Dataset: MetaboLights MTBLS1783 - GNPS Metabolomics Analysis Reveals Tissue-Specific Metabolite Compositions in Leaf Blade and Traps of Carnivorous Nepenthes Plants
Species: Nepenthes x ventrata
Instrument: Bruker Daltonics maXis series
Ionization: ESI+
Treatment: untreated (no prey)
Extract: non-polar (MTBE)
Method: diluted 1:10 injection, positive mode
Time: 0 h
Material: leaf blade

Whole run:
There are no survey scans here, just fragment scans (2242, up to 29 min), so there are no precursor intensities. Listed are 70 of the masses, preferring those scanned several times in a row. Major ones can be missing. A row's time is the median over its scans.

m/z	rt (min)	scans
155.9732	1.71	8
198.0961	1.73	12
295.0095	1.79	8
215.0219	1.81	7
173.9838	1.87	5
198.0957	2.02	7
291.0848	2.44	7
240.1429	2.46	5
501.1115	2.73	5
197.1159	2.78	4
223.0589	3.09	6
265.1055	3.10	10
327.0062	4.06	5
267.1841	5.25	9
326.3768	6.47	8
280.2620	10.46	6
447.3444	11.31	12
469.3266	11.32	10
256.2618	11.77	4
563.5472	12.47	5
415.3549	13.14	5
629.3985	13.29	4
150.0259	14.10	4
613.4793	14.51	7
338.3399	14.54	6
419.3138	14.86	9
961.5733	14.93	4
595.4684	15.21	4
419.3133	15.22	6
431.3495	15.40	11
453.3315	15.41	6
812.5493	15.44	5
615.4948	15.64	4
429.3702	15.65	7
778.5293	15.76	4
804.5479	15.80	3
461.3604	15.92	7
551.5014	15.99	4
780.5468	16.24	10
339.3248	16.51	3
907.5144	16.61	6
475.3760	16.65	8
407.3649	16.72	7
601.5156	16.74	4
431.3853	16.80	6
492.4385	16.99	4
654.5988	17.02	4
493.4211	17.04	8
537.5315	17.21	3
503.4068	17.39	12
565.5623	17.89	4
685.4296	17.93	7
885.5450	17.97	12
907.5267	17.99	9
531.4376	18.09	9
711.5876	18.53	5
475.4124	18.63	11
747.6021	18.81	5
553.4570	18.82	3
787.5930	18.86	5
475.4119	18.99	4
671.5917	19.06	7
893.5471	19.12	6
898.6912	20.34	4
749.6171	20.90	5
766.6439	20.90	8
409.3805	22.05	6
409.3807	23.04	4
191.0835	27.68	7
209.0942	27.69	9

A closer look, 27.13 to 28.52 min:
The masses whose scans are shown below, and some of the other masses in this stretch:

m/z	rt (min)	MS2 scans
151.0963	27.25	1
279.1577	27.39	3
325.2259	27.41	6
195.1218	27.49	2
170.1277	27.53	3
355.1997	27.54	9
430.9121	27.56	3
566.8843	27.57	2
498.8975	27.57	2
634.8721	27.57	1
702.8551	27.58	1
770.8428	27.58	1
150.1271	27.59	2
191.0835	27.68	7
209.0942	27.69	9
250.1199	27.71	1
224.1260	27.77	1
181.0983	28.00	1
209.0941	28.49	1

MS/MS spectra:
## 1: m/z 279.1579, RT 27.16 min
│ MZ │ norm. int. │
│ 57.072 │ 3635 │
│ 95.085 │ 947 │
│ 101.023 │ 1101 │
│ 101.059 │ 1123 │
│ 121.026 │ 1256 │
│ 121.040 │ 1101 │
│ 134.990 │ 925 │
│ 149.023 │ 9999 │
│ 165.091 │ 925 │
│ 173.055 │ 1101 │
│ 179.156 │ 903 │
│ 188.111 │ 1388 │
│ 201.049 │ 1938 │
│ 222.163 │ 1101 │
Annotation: C16H23O4+; most likely C16H22O4 as [M+H]+. No structure assigned. Likely class: Benzene and substituted derivatives.
Possible structures for C16H22O4 [M+H]+ (probability): Dibutyl phthalate, CCCCOC(=O)c1ccccc1C(=O)OCCCC 0.26; Diisobutyl phthalate, CC(C)COC(=O)c1ccccc1C(=O)OCC(C)C 0.07; Octyl hydrogen phthalate, CCCCCCCCOC(=O)c1ccccc1C(=O)O 0.03; something else 0.64
Annotated peaks: 95.085: C7H11+; 101.023: C4H5O3+; 101.059: C5H9O2+; 149.023: C8H5O3+; 165.091: C10H13O2+

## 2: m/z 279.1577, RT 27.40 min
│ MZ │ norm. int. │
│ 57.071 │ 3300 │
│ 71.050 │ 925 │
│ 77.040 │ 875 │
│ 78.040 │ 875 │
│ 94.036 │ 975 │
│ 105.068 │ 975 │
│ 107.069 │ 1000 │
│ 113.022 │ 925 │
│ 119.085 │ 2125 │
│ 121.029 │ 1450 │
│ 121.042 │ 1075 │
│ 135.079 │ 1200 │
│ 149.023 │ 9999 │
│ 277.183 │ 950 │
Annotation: C16H23O4+; most likely C16H22O4 as [M+H]+. No structure assigned. Likely class: Benzene and substituted derivatives.
Possible structures for C16H22O4 [M+H]+ (probability): Dibutyl phthalate, CCCCOC(=O)c1ccccc1C(=O)OCCCC 0.10; Diisobutyl phthalate, CC(C)COC(=O)c1ccccc1C(=O)OCC(C)C 0.08; something else 0.82
Annotated peaks: 77.040: C6H5+; 119.085: C9H11+; 121.029: C7H5O2+; 149.023: C8H5O3+

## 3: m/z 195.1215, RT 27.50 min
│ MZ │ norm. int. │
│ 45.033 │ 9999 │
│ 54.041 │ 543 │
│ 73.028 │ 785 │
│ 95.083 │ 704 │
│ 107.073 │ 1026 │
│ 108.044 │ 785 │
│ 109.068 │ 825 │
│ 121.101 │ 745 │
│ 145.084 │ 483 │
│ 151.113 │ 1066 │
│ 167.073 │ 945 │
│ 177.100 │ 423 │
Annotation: Best ion formula, uncertain: C8H19O5+.
Possible structures for C8H18O5 [M+H]+ (probability): 3-methoxyheptane-1,2,4,5-tetrol, CCC(O)C(O)C(OC)C(O)CO 0.07; 4,5-dimethoxyhexane-1,2,3-triol, COC(C)C(OC)C(O)C(O)CO 0.05; 4-methoxyheptane-1,2,3,5-tetrol, CCC(O)C(OC)C(O)C(O)CO 0.04; something else 0.84
Annotated peaks: 45.033: C2H5O+; 73.028: C3H5O2+

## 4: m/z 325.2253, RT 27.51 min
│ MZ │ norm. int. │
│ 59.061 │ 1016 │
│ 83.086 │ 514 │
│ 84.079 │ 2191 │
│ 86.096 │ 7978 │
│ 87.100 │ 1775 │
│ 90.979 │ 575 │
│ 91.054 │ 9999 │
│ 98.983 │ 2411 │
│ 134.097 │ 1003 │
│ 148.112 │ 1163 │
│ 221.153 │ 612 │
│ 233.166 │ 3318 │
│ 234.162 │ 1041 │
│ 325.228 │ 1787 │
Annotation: Likely Denatonium, CC[N+](CC)(CC(=O)Nc1c(C)cccc1C)Cc1ccccc1 (C21H29N2O, [M]+). Likely class: Carboxylic acids and derivatives. This scan alone may not settle the call.
Possible structures for C21H29N2O [M]+ (probability): Denatonium, CC[N+](CC)(CC(=O)Nc1c(C)cccc1C)Cc1ccccc1 0.84; something else 0.16
Annotated peaks: 59.061: C2H7N2+; 83.086: C6H11+; 86.096: C5H12N+; 91.054: C7H7+ benzyl/tropylium; 134.097: C9H12N+; 148.112: C10H14N+; 325.228: C21H29N2O+ precursor

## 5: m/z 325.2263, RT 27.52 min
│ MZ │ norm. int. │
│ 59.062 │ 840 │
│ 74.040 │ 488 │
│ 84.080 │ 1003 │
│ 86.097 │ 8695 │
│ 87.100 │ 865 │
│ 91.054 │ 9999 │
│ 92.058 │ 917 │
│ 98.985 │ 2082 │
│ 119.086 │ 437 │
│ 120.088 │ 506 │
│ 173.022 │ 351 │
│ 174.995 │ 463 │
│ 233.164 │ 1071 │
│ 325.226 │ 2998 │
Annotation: Likely Denatonium, CC[N+](CC)(CC(=O)Nc1c(C)cccc1C)Cc1ccccc1 (C21H29N2O, [M]+). Likely class: Carboxylic acids and derivatives.
Possible structures for C21H29N2O [M]+ (probability): Denatonium, CC[N+](CC)(CC(=O)Nc1c(C)cccc1C)Cc1ccccc1 0.88; something else 0.12
Annotated peaks: 84.080: C5H10N+; 86.097: C5H12N+; 91.054: C7H7+ benzyl/tropylium; 119.086: C9H11+; 233.164: C14H21N2O+ (loss of C7H8); 325.226: C21H29N2O+ precursor

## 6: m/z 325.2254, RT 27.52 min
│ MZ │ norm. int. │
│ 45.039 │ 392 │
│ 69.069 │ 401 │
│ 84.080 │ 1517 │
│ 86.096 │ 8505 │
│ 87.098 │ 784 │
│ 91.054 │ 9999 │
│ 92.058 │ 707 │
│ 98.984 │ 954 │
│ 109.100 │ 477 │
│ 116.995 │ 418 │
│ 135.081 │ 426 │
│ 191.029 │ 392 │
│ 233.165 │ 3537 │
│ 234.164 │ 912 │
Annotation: [M]+ of Denatonium (C21H29N2O); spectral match. O=C(C[N+](CC)(CC)Cc1ccccc1)Nc1c(C)cccc1C. Compound class: Organic acids and derivatives / Carboxylic acids and derivatives.
Annotated peaks: 84.080: C5H10N+; 86.096: C5H12N+; 91.054: C7H7+ benzyl/tropylium; 233.165: C14H21N2O+ (loss of C7H8)

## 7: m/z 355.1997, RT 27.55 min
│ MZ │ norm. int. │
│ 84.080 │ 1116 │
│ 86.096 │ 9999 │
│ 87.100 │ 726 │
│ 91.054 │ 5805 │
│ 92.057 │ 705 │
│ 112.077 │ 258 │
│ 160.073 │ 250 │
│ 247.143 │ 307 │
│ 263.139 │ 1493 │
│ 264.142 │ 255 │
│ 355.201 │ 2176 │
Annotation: The ion is best explained as C21H27N2O3+.
Annotated peaks: 84.080: C5H10N+; 86.096: C5H12N+; 91.054: C7H7+; 263.139: C14H19N2O3+ (loss of C7H8); 355.201: C21H27N2O3+ precursor

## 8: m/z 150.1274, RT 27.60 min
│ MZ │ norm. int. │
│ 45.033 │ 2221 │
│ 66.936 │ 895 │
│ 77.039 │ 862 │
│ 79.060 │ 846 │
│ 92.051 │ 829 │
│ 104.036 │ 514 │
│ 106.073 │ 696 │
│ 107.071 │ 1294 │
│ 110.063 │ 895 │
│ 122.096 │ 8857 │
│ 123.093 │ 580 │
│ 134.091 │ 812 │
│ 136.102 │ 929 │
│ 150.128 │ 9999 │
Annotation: Composition C10H16N+; not identified further.
Annotated peaks: 77.039: C6H5+ (loss of C4H11N); 122.096: C8H12N+ (loss of C2H4); 150.128: C10H16N+ precursor

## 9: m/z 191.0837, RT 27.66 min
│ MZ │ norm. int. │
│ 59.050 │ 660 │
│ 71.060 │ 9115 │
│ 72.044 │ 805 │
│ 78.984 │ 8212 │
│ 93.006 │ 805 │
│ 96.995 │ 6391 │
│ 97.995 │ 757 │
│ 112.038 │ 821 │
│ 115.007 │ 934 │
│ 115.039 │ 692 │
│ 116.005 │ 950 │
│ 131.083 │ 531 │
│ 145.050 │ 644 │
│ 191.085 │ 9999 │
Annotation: Composition C7H15N2O2S+; not identified further. Another ion of the same compound would help confirm this.
Annotated peaks: 59.050: C3H7O+; 71.060: C3H7N2+; 72.044: C3H6NO+; 78.984: CH3O2S+; 191.085: C7H15N2O2S+ precursor

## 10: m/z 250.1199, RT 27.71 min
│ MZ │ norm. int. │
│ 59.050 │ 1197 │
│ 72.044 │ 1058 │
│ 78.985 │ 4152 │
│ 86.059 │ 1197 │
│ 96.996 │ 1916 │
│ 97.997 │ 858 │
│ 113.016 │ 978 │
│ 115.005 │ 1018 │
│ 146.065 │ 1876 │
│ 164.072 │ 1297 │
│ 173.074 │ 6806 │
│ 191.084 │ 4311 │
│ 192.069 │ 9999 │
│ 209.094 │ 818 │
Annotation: Composition C9H20N3O3S+; not identified further. Another ion of the same compound would help confirm this.
Annotated peaks: 59.050: C3H7O+; 72.044: C3H6NO+; 78.985: CH3O2S+; 96.996: CH5O3S+; 113.016: C4H5N2S+; 173.074: C7H13N2OS+ (loss of C2H7NO2); 191.084: C7H15N2O2S+ (loss of C2H5NO); 192.069: C7H14NO3S+ (loss of C2H6N2); 209.094: C7H17N2O3S+ (loss of C2H3N)

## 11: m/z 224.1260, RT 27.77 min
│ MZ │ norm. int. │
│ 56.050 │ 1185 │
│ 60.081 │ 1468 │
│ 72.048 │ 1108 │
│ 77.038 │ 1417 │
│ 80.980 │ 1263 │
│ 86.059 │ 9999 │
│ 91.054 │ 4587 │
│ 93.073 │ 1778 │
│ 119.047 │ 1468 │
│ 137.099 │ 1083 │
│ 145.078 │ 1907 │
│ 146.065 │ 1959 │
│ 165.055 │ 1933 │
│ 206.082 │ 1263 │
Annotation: Best ion formula, uncertain: C12H18NO3+.
Annotated peaks: 60.081: C3H10N+; 86.059: C4H8NO+; 91.054: C7H7+; 165.055: C9H9O3+ (loss of C3H9N)

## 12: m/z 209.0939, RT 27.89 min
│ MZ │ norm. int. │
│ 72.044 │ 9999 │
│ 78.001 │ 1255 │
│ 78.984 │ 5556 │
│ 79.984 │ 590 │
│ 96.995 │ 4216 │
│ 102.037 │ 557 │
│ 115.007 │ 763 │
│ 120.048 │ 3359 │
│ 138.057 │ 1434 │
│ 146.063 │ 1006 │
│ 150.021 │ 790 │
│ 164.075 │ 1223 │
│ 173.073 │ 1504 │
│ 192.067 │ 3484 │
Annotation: C7H17N2O3S+; most likely C7H16N2O3S as [M+H]+. No structure assigned.
Annotated peaks: 72.044: C3H6NO+; 78.001: CH4NOS+; 78.984: CH3O2S+; 96.995: CH5O3S+; 102.037: C4H8NS+; 120.048: C4H10NOS+ (loss of C3H7NO2); 138.057: C4H12NO2S+ (loss of C3H5NO); 146.063: C6H12NOS+ (loss of CH5NO2); 150.021: C4H8NO3S+ (loss of C3H9N); 164.075: C6H14NO2S+ (loss of CH3NO)

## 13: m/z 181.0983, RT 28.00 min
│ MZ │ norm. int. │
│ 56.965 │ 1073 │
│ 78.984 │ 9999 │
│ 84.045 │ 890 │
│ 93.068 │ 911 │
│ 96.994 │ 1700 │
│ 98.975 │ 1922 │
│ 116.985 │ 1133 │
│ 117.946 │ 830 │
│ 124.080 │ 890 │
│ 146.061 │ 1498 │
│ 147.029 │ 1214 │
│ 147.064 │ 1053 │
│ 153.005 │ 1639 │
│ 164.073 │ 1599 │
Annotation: Precursor loses NH3 to 164.073, H2O + NH3 to 146.061.

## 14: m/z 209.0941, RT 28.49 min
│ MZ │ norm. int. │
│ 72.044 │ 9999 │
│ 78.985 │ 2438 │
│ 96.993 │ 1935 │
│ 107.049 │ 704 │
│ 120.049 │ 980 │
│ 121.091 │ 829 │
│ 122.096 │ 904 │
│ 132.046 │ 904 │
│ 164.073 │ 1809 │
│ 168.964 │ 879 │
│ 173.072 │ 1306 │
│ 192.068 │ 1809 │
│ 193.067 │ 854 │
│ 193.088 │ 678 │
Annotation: C7H17N2O3S+; most likely C7H16N2O3S as [M+H]+. No structure assigned.
Annotated peaks: 72.044: C3H6NO+; 78.985: CH3O2S+; 96.993: C4HO3+; 107.049: C7H7O+; 164.073: C6H14NO2S+ (loss of CH3NO); 192.068: C7H14NO3S+ (loss of NH3)

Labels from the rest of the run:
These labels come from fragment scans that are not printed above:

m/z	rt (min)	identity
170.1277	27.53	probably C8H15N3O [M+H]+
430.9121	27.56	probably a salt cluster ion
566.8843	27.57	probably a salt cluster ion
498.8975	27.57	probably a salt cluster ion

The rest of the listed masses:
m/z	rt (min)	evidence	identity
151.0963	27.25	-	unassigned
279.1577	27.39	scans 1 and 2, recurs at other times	probably C16H22O4 [M+H]+ (perhaps background, or a peak's tail)
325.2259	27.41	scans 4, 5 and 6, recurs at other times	likely Denatonium, C21H29N2O [M]+, usually a lab contaminant (perhaps background, or a peak's tail)
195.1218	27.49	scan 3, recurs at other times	tentatively C8H19O5+ (perhaps background, or a peak's tail)
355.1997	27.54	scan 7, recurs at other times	C21H27N2O3+ (perhaps background, or a peak's tail)
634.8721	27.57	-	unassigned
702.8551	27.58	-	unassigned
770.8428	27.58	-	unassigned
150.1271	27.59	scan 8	C10H16N+
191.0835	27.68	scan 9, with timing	probably [M+H-H2O]+ of the molecule that gives 209.0942 (C7H16N2O3S)
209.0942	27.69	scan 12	probably C7H16N2O3S [M+H]+
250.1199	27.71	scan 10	probably C9H20N3O3S+
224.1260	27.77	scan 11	tentatively C12H18NO3+
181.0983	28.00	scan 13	unassigned
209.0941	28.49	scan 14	probably C7H16N2O3S [M+H]+

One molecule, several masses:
- At 27.69 min, 2 masses probably come from one molecule, C7H16N2O3S: 209.0942 [M+H]+ and 191.0835 [M+H-H2O]+.